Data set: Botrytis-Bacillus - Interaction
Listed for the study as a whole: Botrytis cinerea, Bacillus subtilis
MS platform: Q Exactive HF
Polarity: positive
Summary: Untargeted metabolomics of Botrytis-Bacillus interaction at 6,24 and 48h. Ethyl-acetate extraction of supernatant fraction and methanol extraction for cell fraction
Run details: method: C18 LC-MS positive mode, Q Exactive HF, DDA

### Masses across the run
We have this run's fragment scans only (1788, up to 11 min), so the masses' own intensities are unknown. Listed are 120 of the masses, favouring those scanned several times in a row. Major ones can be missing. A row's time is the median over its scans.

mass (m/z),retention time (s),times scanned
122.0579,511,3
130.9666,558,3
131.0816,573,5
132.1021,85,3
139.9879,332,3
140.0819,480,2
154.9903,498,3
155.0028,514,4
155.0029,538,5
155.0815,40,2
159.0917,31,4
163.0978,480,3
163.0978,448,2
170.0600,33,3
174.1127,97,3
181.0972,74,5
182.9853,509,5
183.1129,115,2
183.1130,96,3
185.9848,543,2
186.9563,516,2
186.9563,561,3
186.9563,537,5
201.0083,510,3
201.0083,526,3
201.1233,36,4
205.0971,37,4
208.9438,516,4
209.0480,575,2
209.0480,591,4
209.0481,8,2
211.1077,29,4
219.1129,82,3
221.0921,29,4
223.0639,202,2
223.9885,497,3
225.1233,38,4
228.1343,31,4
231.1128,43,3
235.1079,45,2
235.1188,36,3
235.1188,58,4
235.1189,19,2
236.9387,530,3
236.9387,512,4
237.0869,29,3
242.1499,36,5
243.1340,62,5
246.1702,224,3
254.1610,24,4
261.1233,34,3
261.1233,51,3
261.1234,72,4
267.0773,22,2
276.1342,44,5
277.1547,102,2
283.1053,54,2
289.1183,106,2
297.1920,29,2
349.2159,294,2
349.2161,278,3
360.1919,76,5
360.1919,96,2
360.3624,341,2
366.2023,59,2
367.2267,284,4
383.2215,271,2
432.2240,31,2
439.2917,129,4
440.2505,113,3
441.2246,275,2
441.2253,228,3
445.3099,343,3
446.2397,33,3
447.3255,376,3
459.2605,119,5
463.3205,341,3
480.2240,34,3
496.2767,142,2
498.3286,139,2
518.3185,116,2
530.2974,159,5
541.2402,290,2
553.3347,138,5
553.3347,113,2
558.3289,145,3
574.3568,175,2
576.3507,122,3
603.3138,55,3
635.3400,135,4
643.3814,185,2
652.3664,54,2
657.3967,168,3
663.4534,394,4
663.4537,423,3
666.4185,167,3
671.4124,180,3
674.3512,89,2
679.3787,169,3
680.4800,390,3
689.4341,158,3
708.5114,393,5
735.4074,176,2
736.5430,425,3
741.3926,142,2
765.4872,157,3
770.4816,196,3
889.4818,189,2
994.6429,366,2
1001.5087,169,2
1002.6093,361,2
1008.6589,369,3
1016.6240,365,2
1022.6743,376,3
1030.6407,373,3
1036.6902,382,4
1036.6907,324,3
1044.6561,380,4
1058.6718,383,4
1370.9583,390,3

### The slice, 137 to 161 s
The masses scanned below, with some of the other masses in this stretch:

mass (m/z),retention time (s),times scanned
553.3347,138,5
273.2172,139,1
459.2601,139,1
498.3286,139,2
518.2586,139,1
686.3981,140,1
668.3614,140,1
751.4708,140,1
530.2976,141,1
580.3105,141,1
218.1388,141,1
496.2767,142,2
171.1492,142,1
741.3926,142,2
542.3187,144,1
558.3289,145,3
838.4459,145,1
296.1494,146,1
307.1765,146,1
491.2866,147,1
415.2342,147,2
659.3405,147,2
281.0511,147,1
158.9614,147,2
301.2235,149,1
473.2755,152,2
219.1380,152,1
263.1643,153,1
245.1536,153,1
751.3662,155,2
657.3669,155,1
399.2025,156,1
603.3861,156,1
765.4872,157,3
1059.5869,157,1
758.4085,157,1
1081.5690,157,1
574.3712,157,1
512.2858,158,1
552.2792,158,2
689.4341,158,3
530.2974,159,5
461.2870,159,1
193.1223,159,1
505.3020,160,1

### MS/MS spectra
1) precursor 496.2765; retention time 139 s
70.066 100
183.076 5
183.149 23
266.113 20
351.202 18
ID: C23H38N5O7+; most likely C23H37N5O7 as [M+H]+. No structure assigned.
Peak formulas, by exact mass:
  351.202 = C17H27N4O4+
  266.113 = C12H16N3O4+
  183.149 = C10H19N2O+
  183.076 = C8H11N2O3+
  70.066 = C4H8N+
Candidates for C23H37N5O7 [M+H]+, with the chance of each:
  CCC(C)C(NC(=O)C1CCCN1C(=O)CNC(=O)C1CCC(=O)N1)C(=O)NC(C(=O)O)C(C)C (in silico), p=8%
  CC(C)CC(NC(=O)C1CCCN1C(=O)CNC(=O)C1CCC(=O)N1)C(=O)NC(C(=O)O)C(C)C (in silico), p=6%
  something else, p=86%

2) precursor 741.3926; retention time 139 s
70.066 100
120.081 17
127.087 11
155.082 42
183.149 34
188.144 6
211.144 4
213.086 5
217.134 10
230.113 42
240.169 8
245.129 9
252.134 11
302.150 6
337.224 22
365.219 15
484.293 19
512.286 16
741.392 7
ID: C36H53N8O9+; most likely C36H52N8O9 as [M+H]+. No structure assigned.
Peak formulas, by exact mass:
  741.392 = C36H53N8O9+ (precursor)
  302.150 = C16H20N3O3+
  252.134 = C12H18N3O3+
  245.129 = C14H17N2O2+
  230.113 = C9H16N3O4+
  217.134 = C13H17N2O+
  211.144 = C11H19N2O2+
  188.144 = C13H18N+
  183.149 = C10H19N2O+
  155.082 = C7H11N2O2+
  127.087 = C6H11N2O+
  120.081 = C8H10N+
  70.066 = C4H8N+
Candidates for C36H52N8O9 [M+H]+, with the chance of each:
  CCC(C)C(NC(=O)C1CCCN1C(=O)CNC(=O)C1CCCN1C(=O)C(N)Cc1ccccc1)C(=O)N1CCCC1C(=O)NC(CC(N)=O)C(=O)O, p=39%
  something else, p=61%

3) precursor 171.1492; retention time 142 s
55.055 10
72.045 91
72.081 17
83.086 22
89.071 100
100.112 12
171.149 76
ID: C9H19N2O+; most likely C9H18N2O as [M+H]+. No structure assigned.
Peak formulas, by exact mass:
  171.149 = C9H19N2O+ (precursor)
  100.112 = C6H14N+ (loss of C3H5NO)
  89.071 = C3H9N2O+ (loss of C6H10)
  83.086 = C6H11+ (loss of C3H8N2O)
  72.081 = C4H10N+ (loss of C5H9NO)
  72.045 = C3H6NO+ (loss of C6H13N)
  55.055 = C4H7+
Candidates for C9H18N2O [M+H]+, with the chance of each:
  3-Cyclohexyl-1,1-dimethylurea, CN(C)C(=O)NC1CCCCC1, p=28%
  something else, p=72%

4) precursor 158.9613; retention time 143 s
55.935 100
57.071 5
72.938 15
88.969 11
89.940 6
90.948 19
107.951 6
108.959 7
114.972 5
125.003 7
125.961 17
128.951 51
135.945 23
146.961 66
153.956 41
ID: Likely salt cluster ion.

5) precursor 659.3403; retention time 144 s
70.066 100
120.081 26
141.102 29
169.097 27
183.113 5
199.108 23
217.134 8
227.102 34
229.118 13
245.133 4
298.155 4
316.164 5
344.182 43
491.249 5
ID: C32H47N6O9+; most likely C32H46N6O9 as [M+H]+. No structure assigned. Class: Carboxylic acids and derivatives.
Peak formulas, by exact mass:
  344.182 = C15H26N3O6+
  298.155 = C17H20N3O2+
  245.133 = C19H17+
  229.118 = C10H17N2O4+
  227.102 = C10H15N2O4+
  217.134 = C13H17N2O+
  199.108 = C9H15N2O3+
  183.113 = C9H15N2O2+
  169.097 = C8H13N2O2+
  141.102 = C7H13N2O+
  120.081 = C8H10N+
  70.066 = C4H8N+
Candidates for C32H46N6O9 [M+H]+, with the chance of each:
  CC(N)C(=O)N1CCCC1C(=O)NC(Cc1ccccc1)C(=O)N1CCCC1C(=O)NC(CCC(=O)O)C(=O)NC(C(=O)O)C(C)C (in silico), p=24%
  something else, p=76%

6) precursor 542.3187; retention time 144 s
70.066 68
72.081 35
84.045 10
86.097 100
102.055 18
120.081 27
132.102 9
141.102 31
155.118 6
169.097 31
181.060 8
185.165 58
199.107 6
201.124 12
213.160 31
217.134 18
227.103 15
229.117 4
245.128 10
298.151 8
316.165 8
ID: C25H44N5O8+; most likely C25H43N5O8 as [M+H]+. No structure assigned. Class: Polypeptides.
Peak formulas, by exact mass:
  245.128 = C14H17N2O2+
  227.103 = C10H15N2O4+
  217.134 = C13H17N2O+
  213.160 = C11H21N2O2+
  201.124 = C9H17N2O3+
  199.107 = C9H15N2O3+
  185.165 = C10H21N2O+
  181.060 = C8H9N2O3+
  169.097 = C8H13N2O2+
  155.118 = C8H15N2O+
  141.102 = C7H13N2O+
  132.102 = C6H14NO2+
  120.081 = C8H10N+
  102.055 = C4H8NO2+
  86.097 = C5H12N+
  84.045 = C4H6NO+
  72.081 = C4H10N+
  70.066 = C4H8N+

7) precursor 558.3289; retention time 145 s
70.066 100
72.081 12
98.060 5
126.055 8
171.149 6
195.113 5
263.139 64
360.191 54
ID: [M+H]+ of C29H43N5O6; probably CC(C)C(N)C(=O)NC(C(=O)N1CCCC1C(=O)N1CCCC1C(=O)NC(Cc1ccccc1)C(=O)O)C(C)C or a near isomer. Class: Polypeptides.
Peak formulas, by exact mass:
  360.191 = C19H26N3O4+
  263.139 = C14H19N2O3+
  195.113 = C10H15N2O2+
  171.149 = C9H19N2O+
  126.055 = C6H8NO2+
  98.060 = C5H8NO+
  72.081 = C4H10N+
  70.066 = C4H8N+

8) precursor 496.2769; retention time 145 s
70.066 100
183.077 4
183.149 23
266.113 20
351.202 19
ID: C23H38N5O7+; most likely C23H37N5O7 as [M+H]+. No structure assigned. Class: Polypeptides.
Peak formulas, by exact mass:
  351.202 = C17H27N4O4+
  266.113 = C12H16N3O4+
  183.149 = C10H19N2O+
  183.077 = C8H11N2O3+
  70.066 = C4H8N+
Candidates for C23H37N5O7 [M+H]+, with the chance of each:
  CCC(C)C(NC(=O)C1CCCN1C(=O)CNC(=O)C1CCC(=O)N1)C(=O)NC(C(=O)O)C(C)C (in silico), p=8%
  CC(C)CC(NC(=O)C1CCCN1C(=O)CNC(=O)C1CCC(=O)N1)C(=O)NC(C(=O)O)C(C)C (in silico), p=6%
  something else, p=86%

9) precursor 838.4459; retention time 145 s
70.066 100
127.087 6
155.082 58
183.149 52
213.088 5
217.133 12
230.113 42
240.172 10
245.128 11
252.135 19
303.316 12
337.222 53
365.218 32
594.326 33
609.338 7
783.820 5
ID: Tentatively CCC(C)C(NC(=O)C1CCCN1C(=O)CNC(=O)C1CCCN1C(=O)C(Cc1ccccc1)NC(=O)C1CCCN1)C(=O)N1CCCC1C(=O)NC(CC(N)=O)C(=O)O or a related isomer (C41H59N9O10, [M+H]+).
Peak formulas, by exact mass:
  594.326 = C27H44N7O8+
  337.222 = C16H33O7+
  252.135 = C12H18N3O3+
  245.128 = C14H17N2O2+
  240.172 = C12H22N3O2+
  230.113 = C9H16N3O4+
  217.133 = C13H17N2O+
  183.149 = C10H19N2O+
  155.082 = C7H11N2O2+
  127.087 = C6H11N2O+
  70.066 = C4H8N+
Candidates for C41H59N9O10 [M+H]+, with the chance of each:
  CCC(C)C(NC(=O)C1CCCN1C(=O)CNC(=O)C1CCCN1C(=O)C(Cc1ccccc1)NC(=O)C1CCCN1)C(=O)N1CCCC1C(=O)NC(CC(N)=O)C(=O)O, p=42%
  CC(C)CC(NC(=O)C1CCCN1C(=O)CNC(=O)C1CCCN1C(=O)C(Cc1ccccc1)NC(=O)C1CCCN1)C(=O)N1CCCC1C(=O)NC(CC(N)=O)C(=O)O (in silico), p=3%
  something else, p=55%

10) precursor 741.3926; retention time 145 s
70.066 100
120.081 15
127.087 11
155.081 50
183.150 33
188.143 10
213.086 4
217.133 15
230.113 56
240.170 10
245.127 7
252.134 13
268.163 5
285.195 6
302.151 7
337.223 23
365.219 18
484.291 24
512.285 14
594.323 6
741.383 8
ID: C36H53N8O9+; most likely C36H52N8O9 as [M+H]+. No structure assigned.
Peak formulas, by exact mass:
  302.151 = C16H20N3O3+
  252.134 = C12H18N3O3+
  245.127 = C10H13N8+
  230.113 = C9H16N3O4+
  217.133 = C13H17N2O+
  188.143 = C13H18N+
  183.150 = C10H19N2O+
  155.081 = C7H11N2O2+
  127.087 = C6H11N2O+
  120.081 = C8H10N+
  70.066 = C4H8N+
Candidates for C36H52N8O9 [M+H]+, with the chance of each:
  CCC(C)C(NC(=O)C1CCCN1C(=O)CNC(=O)C1CCCN1C(=O)C(N)Cc1ccccc1)C(=O)N1CCCC1C(=O)NC(CC(N)=O)C(=O)O, p=39%
  something else, p=61%

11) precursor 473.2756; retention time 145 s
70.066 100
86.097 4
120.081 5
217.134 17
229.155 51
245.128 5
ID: Composition C25H37N4O5+; not identified further. Class: Polypeptides.
Peak formulas, by exact mass:
  245.128 = C14H17N2O2+
  229.155 = C11H21N2O3+
  217.134 = C13H17N2O+
  120.081 = C8H10N+
  86.097 = C5H12N+
  70.066 = C4H8N+

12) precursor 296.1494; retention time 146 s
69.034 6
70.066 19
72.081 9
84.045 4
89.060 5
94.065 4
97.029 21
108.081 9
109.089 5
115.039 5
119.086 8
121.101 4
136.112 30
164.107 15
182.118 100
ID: Composition C15H22NO5+; not identified further.
Peak formulas, by exact mass:
  182.118 = C10H16NO2+
  164.107 = C10H14NO+
  136.112 = C9H14N+
  121.101 = C9H13+
  119.086 = C9H11+
  115.039 = C5H7O3+
  108.081 = C7H10N+
  97.029 = C5H5O2+
  94.065 = C6H8N+
  89.060 = C4H9O2+
  84.045 = C4H6NO+
  72.081 = C4H10N+
  70.066 = C4H8N+
  69.034 = C4H5O+

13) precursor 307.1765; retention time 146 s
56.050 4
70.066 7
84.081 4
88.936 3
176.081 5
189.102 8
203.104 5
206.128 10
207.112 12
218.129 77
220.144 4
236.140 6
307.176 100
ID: Low-mass fragments fit 84.081 C5H10N+, 70.066 C4H8N+, 56.050 C3H6N+. Candidate ion formulas, none certain: C15H23N4O3+, score 0.29.

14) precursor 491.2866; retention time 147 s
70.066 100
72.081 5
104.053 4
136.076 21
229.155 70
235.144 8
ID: Ion formula probably C25H39N4O6+.
Peak formulas, by exact mass:
  235.144 = C13H19N2O2+
  229.155 = C11H21N2O3+
  136.076 = C8H10NO+
  72.081 = C4H10N+
  70.066 = C4H8N+

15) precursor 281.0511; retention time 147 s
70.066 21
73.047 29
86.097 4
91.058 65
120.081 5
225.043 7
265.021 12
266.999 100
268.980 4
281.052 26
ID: Likely siloxane background ion.

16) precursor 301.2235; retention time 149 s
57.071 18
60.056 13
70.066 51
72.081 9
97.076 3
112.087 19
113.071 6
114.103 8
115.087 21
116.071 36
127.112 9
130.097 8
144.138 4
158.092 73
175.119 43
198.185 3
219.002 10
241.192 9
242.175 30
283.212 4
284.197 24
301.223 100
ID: C14H29N4O3+; most likely C14H28N4O3 as [M+H]+. No structure assigned. Class: Carboxylic acids and derivatives.
Peak formulas, by exact mass:
  301.223 = C14H29N4O3+ (precursor)
  284.197 = C14H26N3O3+ (loss of NH3)
  242.175 = C13H24NO3+ (loss of CH5N3)
  241.192 = C13H25N2O2+ (loss of CH4N2O)
  198.185 = C12H24NO+
  175.119 = C6H15N4O2+
  158.092 = C6H12N3O2+
  144.138 = C8H18NO+
  130.097 = C5H12N3O+
  127.112 = C8H15O+
  116.071 = C5H10NO2+
  115.087 = C5H11N2O+
  114.103 = C5H12N3+
  113.071 = C5H9N2O+
  112.087 = C5H10N3+
  97.076 = C5H9N2+
  72.081 = C4H10N+
  70.066 = C4H8N+
  57.071 = C4H9+
Candidates for C14H28N4O3 [M+H]+, with the chance of each:
  5-(diaminomethylideneamino)-2-(octanoylamino)pentanoic acid, CCCCCCCC(=O)NC(CCCNC(=N)N)C(=O)O (in silico), p=12%
  something else, p=88%

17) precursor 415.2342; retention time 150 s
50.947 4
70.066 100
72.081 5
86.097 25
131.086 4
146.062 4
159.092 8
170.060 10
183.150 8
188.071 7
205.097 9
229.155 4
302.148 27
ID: C22H31N4O4+; most likely C22H30N4O4 as [M+H]+. No structure assigned. Class: Carboxylic acids and derivatives.
Peak formulas, by exact mass:
  229.155 = C11H21N2O3+
  205.097 = C11H13N2O2+
  188.071 = C11H10NO2+
  183.150 = C10H19N2O+
  170.060 = C11H8NO+
  159.092 = C10H11N2+
  131.086 = C10H11+
  86.097 = C5H12N+
  72.081 = C4H10N+
  70.066 = C4H8N+
Candidates for C22H30N4O4 [M+H]+, with the chance of each:
  CC(C)CC(N)C(=O)N1CCCC1C(=O)NC(Cc1c[nH]c2ccccc12)C(=O)O, p=17%
  CCC(C)C(N)C(=O)N1CCCC1C(=O)NC(Cc1c[nH]c2ccccc12)C(=O)O, p=6%
  something else, p=77%

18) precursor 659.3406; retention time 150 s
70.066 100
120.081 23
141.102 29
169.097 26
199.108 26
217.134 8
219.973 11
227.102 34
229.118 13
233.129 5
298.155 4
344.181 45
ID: C32H47N6O9+; most likely C32H46N6O9 as [M+H]+. No structure assigned. Class: Carboxylic acids and derivatives.
Peak formulas, by exact mass:
  298.155 = C17H20N3O2+
  233.129 = C13H17N2O2+
  229.118 = C10H17N2O4+
  227.102 = C10H15N2O4+
  217.134 = C13H17N2O+
  199.108 = C9H15N2O3+
  169.097 = C8H13N2O2+
  141.102 = C7H13N2O+
  120.081 = C8H10N+
  70.066 = C4H8N+
Candidates for C32H46N6O9 [M+H]+, with the chance of each:
  CC(N)C(=O)N1CCCC1C(=O)NC(Cc1ccccc1)C(=O)N1CCCC1C(=O)NC(CCC(=O)O)C(=O)NC(C(=O)O)C(C)C (in silico), p=24%
  something else, p=76%

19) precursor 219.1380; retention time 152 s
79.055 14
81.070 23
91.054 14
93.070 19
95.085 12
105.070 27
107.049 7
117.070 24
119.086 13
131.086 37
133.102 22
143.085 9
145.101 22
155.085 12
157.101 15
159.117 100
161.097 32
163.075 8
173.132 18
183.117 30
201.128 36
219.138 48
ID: Composition C14H19O2+; not identified further.
Peak formulas, by exact mass:
  219.138 = C14H19O2+ (precursor)
  201.128 = C14H17O+ (loss of H2O)
  183.117 = C14H15+ (loss of 2 H2O)
  163.075 = C10H11O2+ (loss of C4H8)
  161.097 = C11H13O+ (loss of C3H6O)
  159.117 = C12H15+ (loss of C2H4O2)
  157.101 = C12H13+ (loss of C2H6O2)
  155.085 = C12H11+
  145.101 = C11H13+ (loss of C3H6O2)
  143.085 = C11H11+ (loss of C3H8O2)
  133.102 = C10H13+ (loss of C4H6O2)
  131.086 = C10H11+ (loss of C4H8O2)
  119.086 = C9H11+
  117.070 = C9H9+
  107.049 = C7H7O+
  105.070 = C8H9+
  95.085 = C7H11+
  93.070 = C7H9+
  91.054 = C7H7+
  81.070 = C6H9+
  79.055 = C6H7+

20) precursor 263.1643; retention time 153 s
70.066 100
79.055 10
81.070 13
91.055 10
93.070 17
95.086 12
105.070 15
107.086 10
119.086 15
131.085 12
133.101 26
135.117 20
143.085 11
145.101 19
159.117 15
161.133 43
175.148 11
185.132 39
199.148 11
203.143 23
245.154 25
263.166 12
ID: Mass differences fit H2O to 245.154, C2H4O2 to 203.143, CH2O2 + H2O to 199.148. Low-mass fragments fit 161.133 C12H17+, 159.117 C12H15+, 145.101 C11H13+, 143.085 C11H11+, 135.117 C10H15+, 133.101 C10H13+, 131.085 C10H11+, 119.086 C9H11+, 107.086 C8H11+, 105.070 C8H9+, 95.086 C7H11+, 93.070 C7H9+, 91.055 C7H7+, 81.070 C6H9+, 70.066 C4H8N+. Often a marker: 70.066 (proline immonium); isomers are possible.

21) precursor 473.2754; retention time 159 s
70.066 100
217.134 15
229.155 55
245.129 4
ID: Composition C25H37N4O5+; not identified further. Class: Polypeptides.
Peak formulas, by exact mass:
  245.129 = C14H17N2O2+
  229.155 = C11H21N2O3+
  217.134 = C13H17N2O+
  70.066 = C4H8N+

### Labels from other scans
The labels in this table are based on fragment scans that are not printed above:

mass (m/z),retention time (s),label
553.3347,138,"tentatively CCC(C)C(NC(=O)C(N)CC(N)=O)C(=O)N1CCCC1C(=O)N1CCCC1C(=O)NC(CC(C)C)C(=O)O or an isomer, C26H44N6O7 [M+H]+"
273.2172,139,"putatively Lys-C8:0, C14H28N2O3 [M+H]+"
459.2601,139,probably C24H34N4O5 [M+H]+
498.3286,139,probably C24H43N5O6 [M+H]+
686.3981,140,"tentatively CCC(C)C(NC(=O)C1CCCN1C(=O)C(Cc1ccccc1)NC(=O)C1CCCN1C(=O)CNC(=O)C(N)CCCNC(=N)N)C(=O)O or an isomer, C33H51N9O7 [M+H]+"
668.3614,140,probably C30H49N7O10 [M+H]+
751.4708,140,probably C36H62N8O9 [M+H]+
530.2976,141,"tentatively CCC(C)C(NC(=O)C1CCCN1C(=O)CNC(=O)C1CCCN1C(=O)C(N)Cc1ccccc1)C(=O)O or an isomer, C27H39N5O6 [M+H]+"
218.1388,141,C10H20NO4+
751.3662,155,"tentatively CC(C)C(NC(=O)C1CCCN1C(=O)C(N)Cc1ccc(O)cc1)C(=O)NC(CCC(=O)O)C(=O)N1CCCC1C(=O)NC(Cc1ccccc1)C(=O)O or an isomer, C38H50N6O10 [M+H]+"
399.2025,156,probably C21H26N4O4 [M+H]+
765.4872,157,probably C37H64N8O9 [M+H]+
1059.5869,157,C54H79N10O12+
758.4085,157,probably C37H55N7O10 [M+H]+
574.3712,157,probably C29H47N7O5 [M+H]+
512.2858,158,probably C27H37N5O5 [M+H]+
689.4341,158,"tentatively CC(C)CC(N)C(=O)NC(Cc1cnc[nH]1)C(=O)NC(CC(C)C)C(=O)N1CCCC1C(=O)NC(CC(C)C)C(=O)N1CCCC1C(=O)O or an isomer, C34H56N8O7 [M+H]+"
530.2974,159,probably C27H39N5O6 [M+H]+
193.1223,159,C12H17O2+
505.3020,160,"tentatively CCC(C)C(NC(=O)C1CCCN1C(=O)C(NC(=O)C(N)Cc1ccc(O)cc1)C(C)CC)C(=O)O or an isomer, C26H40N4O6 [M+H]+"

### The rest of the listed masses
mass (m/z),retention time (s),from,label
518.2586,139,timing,probably [M+Na]+ of the molecule that gives 496.2767 (C23H37N5O7)
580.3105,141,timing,probably [M+Na]+ of the molecule that gives 558.3289 (C29H43N5O6)
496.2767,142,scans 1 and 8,probably C23H37N5O7 [M+H]+
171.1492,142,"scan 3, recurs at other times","probably C9H18N2O [M+H]+ (perhaps background, or a peak's tail)"
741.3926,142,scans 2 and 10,probably C36H52N8O9 [M+H]+
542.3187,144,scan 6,probably C25H43N5O8 [M+H]+
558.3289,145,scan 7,"likely CC(C)C(N)C(=O)NC(C(=O)N1CCCC1C(=O)N1CCCC1C(=O)NC(Cc1ccccc1)C(=O)O)C(C)C or an isomer, C29H43N5O6 [M+H]+"
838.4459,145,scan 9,"tentatively CCC(C)C(NC(=O)C1CCCN1C(=O)CNC(=O)C1CCCN1C(=O)C(Cc1ccccc1)NC(=O)C1CCCN1)C(=O)N1CCCC1C(=O)NC(CC(N)=O)C(=O)O or an isomer, C41H59N9O10 [M+H]+"
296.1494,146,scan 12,C15H22NO5+
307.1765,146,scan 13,no label
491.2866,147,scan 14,tentatively C25H39N4O6+
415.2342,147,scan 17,probably C22H30N4O4 [M+H]+
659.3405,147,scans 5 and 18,probably C32H46N6O9 [M+H]+
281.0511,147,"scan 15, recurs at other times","probably a siloxane background ion (perhaps background, or a peak's tail)"
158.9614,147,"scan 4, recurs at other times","probably a salt cluster ion (perhaps background, or a peak's tail)"
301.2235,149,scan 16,probably C14H28N4O3 [M+H]+
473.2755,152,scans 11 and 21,C25H37N4O5+
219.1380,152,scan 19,C14H19O2+
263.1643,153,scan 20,no label
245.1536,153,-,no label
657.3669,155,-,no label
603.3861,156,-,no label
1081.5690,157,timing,probably [2M+Na]+ of the molecule that gives 530.2974 (C27H39N5O6)
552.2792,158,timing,probably [M+Na]+ of the molecule that gives 530.2974 (C27H39N5O6)
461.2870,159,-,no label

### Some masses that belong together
- At 142 s, 2 masses probably come from one molecule, C23H37N5O7: 496.2767 [M+H]+ and 518.2586 [M+Na]+.
- At 145 s, 2 masses probably come from one molecule, likely CC(C)C(N)C(=O)NC(C(=O)N1CCCC1C(=O)N1CCCC1C(=O)NC(Cc1ccccc1)C(=O)O)C(C)C or an isomer (C29H43N5O6): 558.3289 [M+H]+ and 580.3105 [M+Na]+.
- At 159 s, 3 masses probably come from one molecule, C27H39N5O6: 530.2974 [M+H]+, 552.2792 [M+Na]+ and 1081.5690 [2M+Na]+.